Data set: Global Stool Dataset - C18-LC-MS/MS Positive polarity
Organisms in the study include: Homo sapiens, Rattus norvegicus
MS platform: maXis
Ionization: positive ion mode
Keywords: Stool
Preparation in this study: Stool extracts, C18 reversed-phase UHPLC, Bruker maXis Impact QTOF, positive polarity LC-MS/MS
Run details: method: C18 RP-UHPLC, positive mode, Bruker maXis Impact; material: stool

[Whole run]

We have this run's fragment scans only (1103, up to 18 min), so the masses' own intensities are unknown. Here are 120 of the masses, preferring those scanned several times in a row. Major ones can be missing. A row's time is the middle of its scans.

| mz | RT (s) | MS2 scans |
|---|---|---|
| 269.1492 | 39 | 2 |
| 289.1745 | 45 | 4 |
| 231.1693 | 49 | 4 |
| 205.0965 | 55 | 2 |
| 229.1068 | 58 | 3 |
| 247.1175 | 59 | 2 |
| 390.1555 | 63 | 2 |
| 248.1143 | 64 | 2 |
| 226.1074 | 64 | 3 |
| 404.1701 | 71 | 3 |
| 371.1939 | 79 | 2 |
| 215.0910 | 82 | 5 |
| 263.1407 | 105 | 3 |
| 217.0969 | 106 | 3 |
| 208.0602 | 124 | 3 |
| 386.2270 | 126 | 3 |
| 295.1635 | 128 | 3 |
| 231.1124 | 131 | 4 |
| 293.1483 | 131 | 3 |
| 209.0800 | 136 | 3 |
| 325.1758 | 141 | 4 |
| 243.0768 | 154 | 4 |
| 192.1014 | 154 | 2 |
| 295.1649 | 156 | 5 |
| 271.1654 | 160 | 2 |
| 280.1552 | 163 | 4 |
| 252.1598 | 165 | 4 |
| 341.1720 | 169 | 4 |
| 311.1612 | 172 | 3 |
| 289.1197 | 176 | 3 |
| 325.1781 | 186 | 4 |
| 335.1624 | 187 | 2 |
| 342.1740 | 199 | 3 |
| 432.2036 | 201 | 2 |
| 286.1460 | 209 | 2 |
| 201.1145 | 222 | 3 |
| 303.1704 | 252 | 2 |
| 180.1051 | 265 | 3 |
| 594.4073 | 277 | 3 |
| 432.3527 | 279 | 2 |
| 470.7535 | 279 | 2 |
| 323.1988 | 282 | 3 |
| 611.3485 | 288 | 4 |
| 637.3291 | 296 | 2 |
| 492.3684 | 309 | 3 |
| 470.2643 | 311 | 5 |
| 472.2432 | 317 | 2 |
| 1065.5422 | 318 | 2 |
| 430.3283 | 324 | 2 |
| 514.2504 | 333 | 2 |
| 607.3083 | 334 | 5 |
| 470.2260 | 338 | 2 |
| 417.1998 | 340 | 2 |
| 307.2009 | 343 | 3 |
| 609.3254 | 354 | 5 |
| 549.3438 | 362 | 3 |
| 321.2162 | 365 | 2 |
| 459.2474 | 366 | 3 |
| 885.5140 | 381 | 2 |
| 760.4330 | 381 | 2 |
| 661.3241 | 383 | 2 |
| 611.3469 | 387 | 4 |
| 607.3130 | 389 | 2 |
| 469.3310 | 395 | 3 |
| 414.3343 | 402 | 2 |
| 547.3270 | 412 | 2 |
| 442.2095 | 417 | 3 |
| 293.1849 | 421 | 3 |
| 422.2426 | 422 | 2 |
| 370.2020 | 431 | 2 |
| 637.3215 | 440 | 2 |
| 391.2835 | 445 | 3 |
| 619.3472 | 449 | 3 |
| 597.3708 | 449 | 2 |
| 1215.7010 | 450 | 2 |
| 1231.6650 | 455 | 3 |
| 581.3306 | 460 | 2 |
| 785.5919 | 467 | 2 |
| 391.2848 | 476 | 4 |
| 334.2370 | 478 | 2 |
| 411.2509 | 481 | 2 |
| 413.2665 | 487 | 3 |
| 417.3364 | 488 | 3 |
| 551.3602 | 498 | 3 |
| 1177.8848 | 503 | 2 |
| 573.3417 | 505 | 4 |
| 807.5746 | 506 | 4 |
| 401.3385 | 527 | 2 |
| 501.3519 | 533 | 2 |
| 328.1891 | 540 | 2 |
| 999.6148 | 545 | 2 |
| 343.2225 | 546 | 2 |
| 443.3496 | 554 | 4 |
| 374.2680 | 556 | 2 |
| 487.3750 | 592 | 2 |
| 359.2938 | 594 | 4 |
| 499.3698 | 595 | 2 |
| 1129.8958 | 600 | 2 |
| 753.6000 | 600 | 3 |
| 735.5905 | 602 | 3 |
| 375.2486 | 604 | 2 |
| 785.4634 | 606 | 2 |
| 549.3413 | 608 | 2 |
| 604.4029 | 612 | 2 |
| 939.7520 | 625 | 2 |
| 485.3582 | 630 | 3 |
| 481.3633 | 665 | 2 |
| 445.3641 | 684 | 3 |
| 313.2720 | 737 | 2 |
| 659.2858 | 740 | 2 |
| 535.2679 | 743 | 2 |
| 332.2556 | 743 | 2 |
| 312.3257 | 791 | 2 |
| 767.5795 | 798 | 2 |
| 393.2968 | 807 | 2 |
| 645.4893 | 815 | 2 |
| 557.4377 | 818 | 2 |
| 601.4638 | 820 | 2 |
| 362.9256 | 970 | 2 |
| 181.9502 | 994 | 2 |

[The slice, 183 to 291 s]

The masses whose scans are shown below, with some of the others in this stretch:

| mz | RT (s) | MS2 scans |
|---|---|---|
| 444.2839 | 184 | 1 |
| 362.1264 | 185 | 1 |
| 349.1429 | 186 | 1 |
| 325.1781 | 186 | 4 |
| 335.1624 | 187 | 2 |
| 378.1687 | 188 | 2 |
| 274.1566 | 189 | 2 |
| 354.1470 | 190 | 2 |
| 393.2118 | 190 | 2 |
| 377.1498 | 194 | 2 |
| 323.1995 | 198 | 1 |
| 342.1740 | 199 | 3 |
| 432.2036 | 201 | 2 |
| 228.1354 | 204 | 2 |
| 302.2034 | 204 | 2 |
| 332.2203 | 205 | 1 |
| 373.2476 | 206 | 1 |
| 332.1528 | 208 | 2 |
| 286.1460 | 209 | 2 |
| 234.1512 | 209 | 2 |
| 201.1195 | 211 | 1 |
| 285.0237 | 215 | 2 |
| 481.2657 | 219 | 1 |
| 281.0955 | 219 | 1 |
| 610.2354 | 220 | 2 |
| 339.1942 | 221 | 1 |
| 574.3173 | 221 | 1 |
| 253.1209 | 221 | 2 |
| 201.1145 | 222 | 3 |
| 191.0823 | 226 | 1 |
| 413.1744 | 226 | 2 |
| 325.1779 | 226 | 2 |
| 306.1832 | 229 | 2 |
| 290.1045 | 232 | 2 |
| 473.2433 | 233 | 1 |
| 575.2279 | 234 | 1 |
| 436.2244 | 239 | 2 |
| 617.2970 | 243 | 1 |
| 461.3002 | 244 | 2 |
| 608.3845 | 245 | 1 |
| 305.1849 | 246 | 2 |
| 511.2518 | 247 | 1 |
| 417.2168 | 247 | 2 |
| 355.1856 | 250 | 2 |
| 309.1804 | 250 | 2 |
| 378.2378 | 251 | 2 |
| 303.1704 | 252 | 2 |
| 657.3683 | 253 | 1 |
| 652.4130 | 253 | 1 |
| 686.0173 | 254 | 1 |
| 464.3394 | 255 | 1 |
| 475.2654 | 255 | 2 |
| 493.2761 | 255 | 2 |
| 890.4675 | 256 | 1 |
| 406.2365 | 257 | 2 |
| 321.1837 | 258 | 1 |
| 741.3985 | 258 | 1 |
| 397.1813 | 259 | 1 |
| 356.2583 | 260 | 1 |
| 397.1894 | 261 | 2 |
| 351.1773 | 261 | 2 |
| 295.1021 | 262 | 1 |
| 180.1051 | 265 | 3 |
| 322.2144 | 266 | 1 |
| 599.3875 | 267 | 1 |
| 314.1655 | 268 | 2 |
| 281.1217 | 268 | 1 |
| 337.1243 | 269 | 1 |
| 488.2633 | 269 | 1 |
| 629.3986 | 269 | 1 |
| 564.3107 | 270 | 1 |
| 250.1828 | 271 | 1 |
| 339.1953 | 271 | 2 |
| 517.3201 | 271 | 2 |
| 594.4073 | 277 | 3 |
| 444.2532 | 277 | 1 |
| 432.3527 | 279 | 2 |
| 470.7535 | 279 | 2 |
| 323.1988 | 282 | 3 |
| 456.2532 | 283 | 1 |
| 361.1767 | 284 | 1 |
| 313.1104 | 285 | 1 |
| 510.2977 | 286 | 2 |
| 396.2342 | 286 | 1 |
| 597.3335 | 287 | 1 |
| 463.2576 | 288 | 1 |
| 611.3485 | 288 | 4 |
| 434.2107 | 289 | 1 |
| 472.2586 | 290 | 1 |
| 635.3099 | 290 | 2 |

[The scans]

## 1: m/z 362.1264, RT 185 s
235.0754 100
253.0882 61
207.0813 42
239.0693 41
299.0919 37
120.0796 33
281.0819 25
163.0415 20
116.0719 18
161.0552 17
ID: Best ion formula, uncertain: C18H20NO7+. A better scan would help confirm this.
Annotated peaks:
- m/z 299.0919 C17H15O5+ (loss of CH5NO2)
- m/z 281.0819 C17H13O4+
- m/z 239.0693 C15H11O3+
- m/z 235.0754 C16H11O2+
- m/z 207.0813 C15H11O+
- m/z 120.0796 C8H10N+
- m/z 116.0719 C5H10NO2+

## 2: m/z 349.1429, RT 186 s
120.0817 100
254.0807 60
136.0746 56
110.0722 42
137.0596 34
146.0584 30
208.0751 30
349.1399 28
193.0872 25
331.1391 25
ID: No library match. Candidate ion formulas, none certain: C14H25N2O6S+ 0.09.

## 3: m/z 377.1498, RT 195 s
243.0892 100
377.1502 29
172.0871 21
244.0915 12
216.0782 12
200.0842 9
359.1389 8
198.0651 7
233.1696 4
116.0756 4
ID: C17H20N4O6, seen as [M+H]+; assigned to Riboflavin, Cc1cc2nc3c(=O)[nH]c(=O)nc-3n(CC(O)C(O)C(O)CO)c2cc1C.
Annotated peaks:
- m/z 243.0892 C12H11N4O2+ (*n1c2nc(=O)[nH]c(=O)c-2nc2cc(C)c(C)cc21)
- m/z 198.0651 C11H8N3O+
- m/z 172.0871 C10H10N3+
Structure candidates for C17H20N4O6 [M+H]+, most likely first:
- Riboflavin, Cc1cc2nc3c(=O)[nH]c(=O)nc-3n(CC(O)C(O)C(O)CO)c2cc1C, p=91%
- not listed, p=9%

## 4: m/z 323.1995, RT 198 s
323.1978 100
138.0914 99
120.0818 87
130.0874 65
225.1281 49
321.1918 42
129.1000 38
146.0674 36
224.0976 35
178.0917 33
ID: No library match. Formula: undetermined. Low-mass fragments fit 130.0874 C6H12NO2+.

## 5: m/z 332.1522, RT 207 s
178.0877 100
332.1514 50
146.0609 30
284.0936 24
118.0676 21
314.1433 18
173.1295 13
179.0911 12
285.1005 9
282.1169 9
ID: Ion C15H26NO5S+, likely [M+H]+ of C15H25NO5S; structure open.
Annotated peaks:
- m/z 332.1514 precursor
- m/z 314.1433 C15H24NO4S+ (loss of H2O)
- m/z 284.0936 C13H18NO4S+
- m/z 282.1169 C14H20NO3S+
- m/z 178.0877 C7H16NO2S+
- m/z 118.0676 C5H12NS+
Structure candidates for C15H25NO5S [M+H]+, most likely first:
- COc1cc(O)c(C(O)CNC(C)(C)C)cc1CS(C)(=O)=O (in silico), p=13%
- not listed, p=87%

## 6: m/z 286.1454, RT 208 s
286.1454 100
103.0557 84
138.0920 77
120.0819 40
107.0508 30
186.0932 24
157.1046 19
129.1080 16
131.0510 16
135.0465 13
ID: Best ion formula, uncertain: C17H20NO3+. A better scan would help confirm this. Much of the strong signal is not assigned to this ion.

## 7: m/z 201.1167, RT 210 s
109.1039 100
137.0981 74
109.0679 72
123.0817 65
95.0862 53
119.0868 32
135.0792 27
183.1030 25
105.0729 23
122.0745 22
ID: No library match. Formula: undetermined. Low-mass fragments fit 95.0862 C7H11+.

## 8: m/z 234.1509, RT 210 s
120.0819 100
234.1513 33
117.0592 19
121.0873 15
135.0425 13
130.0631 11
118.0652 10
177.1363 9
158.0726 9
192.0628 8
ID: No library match. Candidate ion formulas, none certain: C14H20NO2+ 0.35.

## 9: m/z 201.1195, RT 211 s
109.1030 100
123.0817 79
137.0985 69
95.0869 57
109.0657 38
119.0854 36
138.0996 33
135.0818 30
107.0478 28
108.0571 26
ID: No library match. Formula: undetermined.

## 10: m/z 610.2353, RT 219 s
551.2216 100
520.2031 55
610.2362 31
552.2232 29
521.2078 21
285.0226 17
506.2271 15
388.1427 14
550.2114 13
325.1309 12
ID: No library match. Formula: undetermined. Neutral losses: C2H4O2 to 550.2114.

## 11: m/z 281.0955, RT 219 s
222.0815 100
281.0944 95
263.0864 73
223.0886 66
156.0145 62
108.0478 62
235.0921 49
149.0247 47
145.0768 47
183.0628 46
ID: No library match. Formula: undetermined. Neutral losses: H2O to 263.0864.

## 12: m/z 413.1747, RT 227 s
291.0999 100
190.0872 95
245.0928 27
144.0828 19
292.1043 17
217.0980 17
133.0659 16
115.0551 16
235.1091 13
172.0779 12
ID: Ion C22H25N2O6+, likely [M+H]+ of C22H24N2O6; structure open.
Annotated peaks:
- m/z 291.0999 C19H15O3+
- m/z 190.0872 C11H12NO2+
- m/z 133.0659 C9H9O+
- m/z 115.0551 C9H7+
Structure candidates for C22H24N2O6 [M+H]+, most likely first:
- O=C(O)CN1C(=O)C(NC(CC(O)c2ccccc2)C(=O)O)CCc2ccccc21 (in silico), p=21%
- not listed, p=79%

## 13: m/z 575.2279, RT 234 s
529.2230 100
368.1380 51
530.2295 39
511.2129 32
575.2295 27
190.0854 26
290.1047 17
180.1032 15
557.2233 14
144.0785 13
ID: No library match. Candidate ion formulas, none certain: C28H39N4O5S2+ 0.13. Neutral losses: CH2O2 to 529.2230, CH2O2 + H2O to 511.2129.

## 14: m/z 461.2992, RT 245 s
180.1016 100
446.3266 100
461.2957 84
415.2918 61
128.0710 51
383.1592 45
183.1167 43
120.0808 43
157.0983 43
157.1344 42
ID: Best ion formula, uncertain: C26H41N2O5+. A better scan would help confirm this.
Annotated peaks:
- m/z 461.2957 precursor
- m/z 415.2918 C25H39N2O3+ (loss of CH2O2)
- m/z 183.1167 C14H15+
- m/z 157.1344 C8H17N2O+
- m/z 157.0983 C7H13N2O2+
- m/z 128.0710 C6H10NO2+
- m/z 120.0808 C8H10N+

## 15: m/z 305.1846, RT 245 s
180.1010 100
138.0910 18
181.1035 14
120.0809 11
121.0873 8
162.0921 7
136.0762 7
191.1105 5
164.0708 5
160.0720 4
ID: Ion C17H25N2O3+, likely [M+H]+ of C17H24N2O3; structure open. A better scan would help confirm this.
Annotated peaks:
- m/z 164.0708 C9H10NO2+
- m/z 162.0921 C10H12NO+
- m/z 138.0910 C8H12NO+
- m/z 136.0762 C8H10NO+
- m/z 120.0809 C8H10N+

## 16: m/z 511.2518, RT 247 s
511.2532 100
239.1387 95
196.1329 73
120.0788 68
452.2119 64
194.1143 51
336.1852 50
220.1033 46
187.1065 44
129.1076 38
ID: Best ion formula, uncertain: C25H36N4NaO6+. Another ion of the same compound would help confirm this.
Annotated peaks:
- m/z 511.2532 precursor
- m/z 336.1852 C15H27N3NaO4+
- m/z 220.1033 C9H15N3NaO2+
- m/z 196.1329 C11H18NO2+

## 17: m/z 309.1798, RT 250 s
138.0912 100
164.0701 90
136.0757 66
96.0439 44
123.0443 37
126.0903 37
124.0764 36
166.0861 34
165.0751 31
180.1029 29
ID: Best ion formula, uncertain: C16H25N2O4+.
Annotated peaks:
- m/z 166.0861 C9H12NO2+
- m/z 164.0701 C9H10NO2+
- m/z 138.0912 C8H12NO+
- m/z 136.0757 C8H10NO+
- m/z 126.0903 C7H12NO+
- m/z 124.0764 C7H10NO+
- m/z 123.0443 C7H7O2+
- m/z 96.0439 C5H6NO+

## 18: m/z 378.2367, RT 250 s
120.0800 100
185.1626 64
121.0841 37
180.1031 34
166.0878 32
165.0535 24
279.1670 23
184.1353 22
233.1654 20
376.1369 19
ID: Ion C20H32N3O4+, likely [M+H]+ of C20H31N3O4; structure open. A better scan would help confirm this.
Annotated peaks:
- m/z 279.1670 C15H23N2O3+ (loss of C5H9NO)
- m/z 233.1654 C14H21N2O+
- m/z 185.1626 C10H21N2O+
- m/z 165.0535 C9H9O3+
- m/z 120.0800 C8H10N+
Structure candidates for C20H31N3O4 [M+H]+, most likely first:
- Val-Phe-Ile, CCC(C)C(NC(=O)C(Cc1ccccc1)NC(=O)C(N)C(C)C)C(=O)O, p=7%
- Phe-Val-Ile, CCC(C)C(NC(=O)C(NC(=O)C(N)Cc1ccccc1)C(C)C)C(=O)O, p=3%
- Val-Phe-Leu, CC(C)CC(NC(=O)C(Cc1ccccc1)NC(=O)C(N)C(C)C)C(=O)O, p=3%
- not listed, p=87%

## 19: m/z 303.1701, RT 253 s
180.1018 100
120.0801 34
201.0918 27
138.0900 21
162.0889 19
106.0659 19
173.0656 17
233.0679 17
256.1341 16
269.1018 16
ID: Best ion formula, uncertain: C17H23N2O3+. A better scan would help confirm this.
Annotated peaks:
- m/z 256.1341 C16H18NO2+ (loss of CH5NO)
- m/z 201.0918 C13H13O2+
- m/z 162.0889 C10H12NO+
- m/z 138.0900 C8H12NO+
- m/z 120.0801 C8H10N+
- m/z 106.0659 C7H8N+

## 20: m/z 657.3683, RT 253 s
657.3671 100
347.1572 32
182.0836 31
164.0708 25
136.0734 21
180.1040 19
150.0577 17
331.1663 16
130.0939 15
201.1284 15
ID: The ion is C28H58NaO15+. Another ion of the same compound would help confirm this.

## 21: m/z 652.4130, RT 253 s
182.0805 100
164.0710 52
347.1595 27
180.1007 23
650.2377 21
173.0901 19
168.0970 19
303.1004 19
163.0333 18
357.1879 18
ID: Best ion formula, uncertain: C28H62NO15+. A better scan would help confirm this.
Annotated peaks:
- m/z 357.1879 C18H29O7+
- m/z 347.1595 C23H23O3+
- m/z 182.0805 C9H12NO3+
- m/z 164.0710 C9H10NO2+

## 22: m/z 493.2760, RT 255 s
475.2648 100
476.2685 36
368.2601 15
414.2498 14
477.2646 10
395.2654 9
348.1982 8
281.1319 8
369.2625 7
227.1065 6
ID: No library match. Candidate ion formulas, none certain: C22H41N2O10+ 0.37. Neutral losses: H2O to 475.2648.

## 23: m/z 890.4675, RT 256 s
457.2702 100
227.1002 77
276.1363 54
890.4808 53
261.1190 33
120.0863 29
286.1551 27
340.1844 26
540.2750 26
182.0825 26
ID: Best ion formula, uncertain: C41H64N9O13+. A better scan would help confirm this.

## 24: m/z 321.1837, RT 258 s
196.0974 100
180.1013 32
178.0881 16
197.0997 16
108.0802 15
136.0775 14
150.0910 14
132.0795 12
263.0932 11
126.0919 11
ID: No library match. Candidate ion formulas, none certain: C14H29N2O4S+ 0.55. If right, neutral C14H28N2O4S, [M+H]+. If C14H29N2O4S+: assigned ions: 196.0974 C7H18NO3S+, 178.0881 C7H16NO2S+, 150.0910 C9H12NO+, 136.0775 C5H14NOS+, 132.0795 C9H10N+, 126.0919 C7H12NO+, 108.0802 C7H10N+.

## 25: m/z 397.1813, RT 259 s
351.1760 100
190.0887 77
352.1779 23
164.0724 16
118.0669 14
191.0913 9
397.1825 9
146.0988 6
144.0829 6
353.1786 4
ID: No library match. Candidate ion formulas, none certain: C19H29N2O5S+ 0.09. Neutral losses: CH2O2 to 351.1760.

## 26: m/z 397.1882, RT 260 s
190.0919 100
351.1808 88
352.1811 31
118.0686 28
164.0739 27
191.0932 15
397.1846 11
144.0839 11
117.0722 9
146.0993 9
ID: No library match. Candidate ion formulas, none certain: C18H29N4O4S+ 0.10. Neutral losses: CH2O2 to 351.1808.

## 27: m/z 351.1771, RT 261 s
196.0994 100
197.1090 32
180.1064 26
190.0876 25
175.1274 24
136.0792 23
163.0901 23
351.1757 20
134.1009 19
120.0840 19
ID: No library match. Candidate ion formulas, none certain: C15H31N2O3S2+ 0.12.

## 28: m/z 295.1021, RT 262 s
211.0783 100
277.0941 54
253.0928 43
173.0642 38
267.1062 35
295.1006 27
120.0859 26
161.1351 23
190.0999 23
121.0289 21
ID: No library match. Formula: undetermined. Neutral losses: CO to 267.1062, C2H2O to 253.0928.

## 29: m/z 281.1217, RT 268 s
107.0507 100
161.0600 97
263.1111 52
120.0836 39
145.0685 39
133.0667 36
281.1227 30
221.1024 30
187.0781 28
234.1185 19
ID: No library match. Formula: undetermined. Neutral losses: H2O to 263.1111, C2H4O2 to 221.1024.

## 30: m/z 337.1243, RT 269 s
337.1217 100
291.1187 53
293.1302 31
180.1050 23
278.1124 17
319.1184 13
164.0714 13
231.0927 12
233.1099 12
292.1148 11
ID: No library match. Formula: undetermined. Neutral losses: CH2O2 to 291.1187.

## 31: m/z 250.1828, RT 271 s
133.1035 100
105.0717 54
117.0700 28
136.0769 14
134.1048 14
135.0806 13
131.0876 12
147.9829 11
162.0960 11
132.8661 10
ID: Best ion formula, uncertain: C15H24NO2+. A better scan would help confirm this. Much of the strong signal is not assigned to this ion.

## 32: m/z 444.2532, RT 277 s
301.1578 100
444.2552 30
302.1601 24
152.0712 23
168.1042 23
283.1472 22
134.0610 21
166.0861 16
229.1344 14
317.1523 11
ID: Best ion formula, uncertain: C24H34N3O5+. A better scan would help confirm this.
Annotated peaks:
- m/z 317.1523 C22H21O2+
- m/z 301.1578 C22H21O+
- m/z 283.1472 C22H19+
- m/z 229.1344 C14H17N2O+
- m/z 166.0861 C9H12NO2+
- m/z 152.0712 C8H10NO2+
- m/z 134.0610 C8H8NO+

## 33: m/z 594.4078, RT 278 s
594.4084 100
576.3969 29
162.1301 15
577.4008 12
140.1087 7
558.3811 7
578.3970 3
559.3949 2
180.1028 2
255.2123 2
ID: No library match. Formula: undetermined. Neutral losses: H2O to 576.3969, 2 H2O to 558.3811.

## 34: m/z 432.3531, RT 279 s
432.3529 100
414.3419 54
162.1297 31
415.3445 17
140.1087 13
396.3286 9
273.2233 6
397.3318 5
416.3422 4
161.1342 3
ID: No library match. Candidate ion formulas, none certain: C24H50NO3S+ 0.12. Neutral losses: H2O to 414.3419, 2 H2O to 396.3286.

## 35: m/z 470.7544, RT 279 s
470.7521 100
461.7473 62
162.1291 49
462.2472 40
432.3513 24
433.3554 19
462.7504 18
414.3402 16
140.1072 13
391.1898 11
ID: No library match. Formula: undetermined.

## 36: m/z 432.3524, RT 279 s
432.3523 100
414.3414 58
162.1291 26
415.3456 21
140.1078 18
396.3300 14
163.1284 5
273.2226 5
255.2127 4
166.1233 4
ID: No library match. Formula: undetermined. Neutral losses: H2O to 414.3414, 2 H2O to 396.3300.

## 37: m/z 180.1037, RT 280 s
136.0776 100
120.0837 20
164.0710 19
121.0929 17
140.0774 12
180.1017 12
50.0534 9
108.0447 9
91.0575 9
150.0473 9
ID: The ion is C10H14NO2+. A better scan would help confirm this. Much of the strong signal is not assigned to this ion.

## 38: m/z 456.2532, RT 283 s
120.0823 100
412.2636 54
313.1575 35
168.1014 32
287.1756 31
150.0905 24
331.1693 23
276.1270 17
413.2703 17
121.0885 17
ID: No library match. Formula: undetermined. Neutral losses: CO2 to 412.2636.

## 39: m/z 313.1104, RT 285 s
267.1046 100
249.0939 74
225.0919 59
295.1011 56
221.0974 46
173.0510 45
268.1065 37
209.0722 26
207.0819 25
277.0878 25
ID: Best ion formula, uncertain: C18H17O5+. A better scan would help confirm this.

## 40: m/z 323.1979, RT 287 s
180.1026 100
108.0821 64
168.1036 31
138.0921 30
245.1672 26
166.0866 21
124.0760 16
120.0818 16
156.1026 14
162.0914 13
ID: Best ion formula, uncertain: C17H27N2O4+.
Annotated peaks:
- m/z 166.0866 C9H12NO2+
- m/z 162.0914 C10H12NO+
- m/z 156.1026 C8H14NO2+
- m/z 138.0921 C8H12NO+
- m/z 124.0760 C7H10NO+
- m/z 120.0818 C8H10N+
- m/z 108.0821 C7H10N+

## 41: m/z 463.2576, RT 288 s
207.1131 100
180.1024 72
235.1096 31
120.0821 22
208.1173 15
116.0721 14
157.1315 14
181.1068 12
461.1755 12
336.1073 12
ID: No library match. Candidate ion formulas, none certain: C28H35N2O4+ 0.19.

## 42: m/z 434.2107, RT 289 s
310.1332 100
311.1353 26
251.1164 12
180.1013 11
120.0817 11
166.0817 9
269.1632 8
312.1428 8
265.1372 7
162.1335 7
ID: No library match. Candidate ion formulas, none certain: C22H32N3O4S+ 0.11.

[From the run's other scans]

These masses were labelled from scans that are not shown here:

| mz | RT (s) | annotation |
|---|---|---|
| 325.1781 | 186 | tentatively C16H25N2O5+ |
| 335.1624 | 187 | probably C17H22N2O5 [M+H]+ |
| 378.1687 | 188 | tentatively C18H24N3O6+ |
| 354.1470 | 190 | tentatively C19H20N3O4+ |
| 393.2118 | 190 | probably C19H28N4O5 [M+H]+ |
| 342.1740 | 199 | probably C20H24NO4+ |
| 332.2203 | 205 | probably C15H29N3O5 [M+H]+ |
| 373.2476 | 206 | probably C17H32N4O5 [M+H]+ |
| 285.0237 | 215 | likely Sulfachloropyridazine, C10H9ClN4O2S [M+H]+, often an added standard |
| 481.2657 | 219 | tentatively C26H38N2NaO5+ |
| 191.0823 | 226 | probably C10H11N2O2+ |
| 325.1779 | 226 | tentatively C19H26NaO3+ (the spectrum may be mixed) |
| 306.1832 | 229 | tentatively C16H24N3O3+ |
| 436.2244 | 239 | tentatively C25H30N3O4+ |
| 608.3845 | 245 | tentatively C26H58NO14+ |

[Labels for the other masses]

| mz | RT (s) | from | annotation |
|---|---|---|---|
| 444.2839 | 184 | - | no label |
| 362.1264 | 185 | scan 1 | tentatively C18H20NO7+ |
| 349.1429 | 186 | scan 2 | no label |
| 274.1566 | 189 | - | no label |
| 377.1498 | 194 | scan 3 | Riboflavin, C17H20N4O6 [M+H]+ |
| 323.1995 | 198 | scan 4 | no label |
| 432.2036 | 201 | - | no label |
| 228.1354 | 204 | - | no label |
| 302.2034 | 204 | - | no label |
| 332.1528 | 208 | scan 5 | probably C15H25NO5S [M+H]+ |
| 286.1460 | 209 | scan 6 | tentatively C17H20NO3+ (the spectrum may be mixed) |
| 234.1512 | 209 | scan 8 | no label |
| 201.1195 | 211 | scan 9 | no label |
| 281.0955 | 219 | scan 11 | no label |
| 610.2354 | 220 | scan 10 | no label |
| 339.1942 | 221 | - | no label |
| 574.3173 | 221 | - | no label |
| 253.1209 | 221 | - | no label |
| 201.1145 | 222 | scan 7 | no label |
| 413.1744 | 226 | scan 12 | probably C22H24N2O6 [M+H]+ |
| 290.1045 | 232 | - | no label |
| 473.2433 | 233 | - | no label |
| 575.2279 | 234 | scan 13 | no label |
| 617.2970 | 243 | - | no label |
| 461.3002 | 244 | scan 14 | tentatively C26H41N2O5+ |
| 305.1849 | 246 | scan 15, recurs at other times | probably C17H24N2O3 [M+H]+ (perhaps background, or a peak's tail) |
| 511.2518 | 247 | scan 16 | tentatively C25H36N4NaO6+ |
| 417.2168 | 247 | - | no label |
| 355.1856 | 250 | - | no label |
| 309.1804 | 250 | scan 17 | tentatively C16H25N2O4+ |
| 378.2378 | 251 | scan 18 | probably C20H31N3O4 [M+H]+ |
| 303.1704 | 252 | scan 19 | tentatively C17H23N2O3+ |
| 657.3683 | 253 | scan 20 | probably C28H58NaO15+ |
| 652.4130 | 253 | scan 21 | tentatively C28H62NO15+ |
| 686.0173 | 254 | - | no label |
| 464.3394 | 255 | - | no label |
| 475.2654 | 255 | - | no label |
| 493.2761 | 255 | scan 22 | no label |
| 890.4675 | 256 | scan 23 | tentatively C41H64N9O13+ |
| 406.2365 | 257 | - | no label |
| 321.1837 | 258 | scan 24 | no label |
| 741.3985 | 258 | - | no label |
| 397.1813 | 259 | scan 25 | no label |
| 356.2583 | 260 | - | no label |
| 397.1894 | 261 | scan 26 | no label |
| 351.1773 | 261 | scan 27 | no label |
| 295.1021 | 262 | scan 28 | no label |
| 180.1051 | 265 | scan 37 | probably C10H14NO2+ (the spectrum may be mixed) |
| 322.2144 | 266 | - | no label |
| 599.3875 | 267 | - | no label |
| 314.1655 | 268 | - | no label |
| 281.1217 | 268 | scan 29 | no label |
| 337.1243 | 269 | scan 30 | no label |
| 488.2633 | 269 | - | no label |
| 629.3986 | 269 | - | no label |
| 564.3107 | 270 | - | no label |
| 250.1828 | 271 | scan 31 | tentatively C15H24NO2+ (the spectrum may be mixed) |
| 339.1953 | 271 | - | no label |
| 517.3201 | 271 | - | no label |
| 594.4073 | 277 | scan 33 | no label |
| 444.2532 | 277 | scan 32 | tentatively C24H34N3O5+ |
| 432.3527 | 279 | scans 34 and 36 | no label |
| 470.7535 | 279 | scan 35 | no label |
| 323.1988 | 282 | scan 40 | tentatively C17H27N2O4+ |
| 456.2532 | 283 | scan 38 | no label |
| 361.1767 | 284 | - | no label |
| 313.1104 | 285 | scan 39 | tentatively C18H17O5+ |
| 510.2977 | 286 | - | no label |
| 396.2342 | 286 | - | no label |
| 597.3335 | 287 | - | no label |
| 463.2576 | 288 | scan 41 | no label |
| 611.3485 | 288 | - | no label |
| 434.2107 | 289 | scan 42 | no label |
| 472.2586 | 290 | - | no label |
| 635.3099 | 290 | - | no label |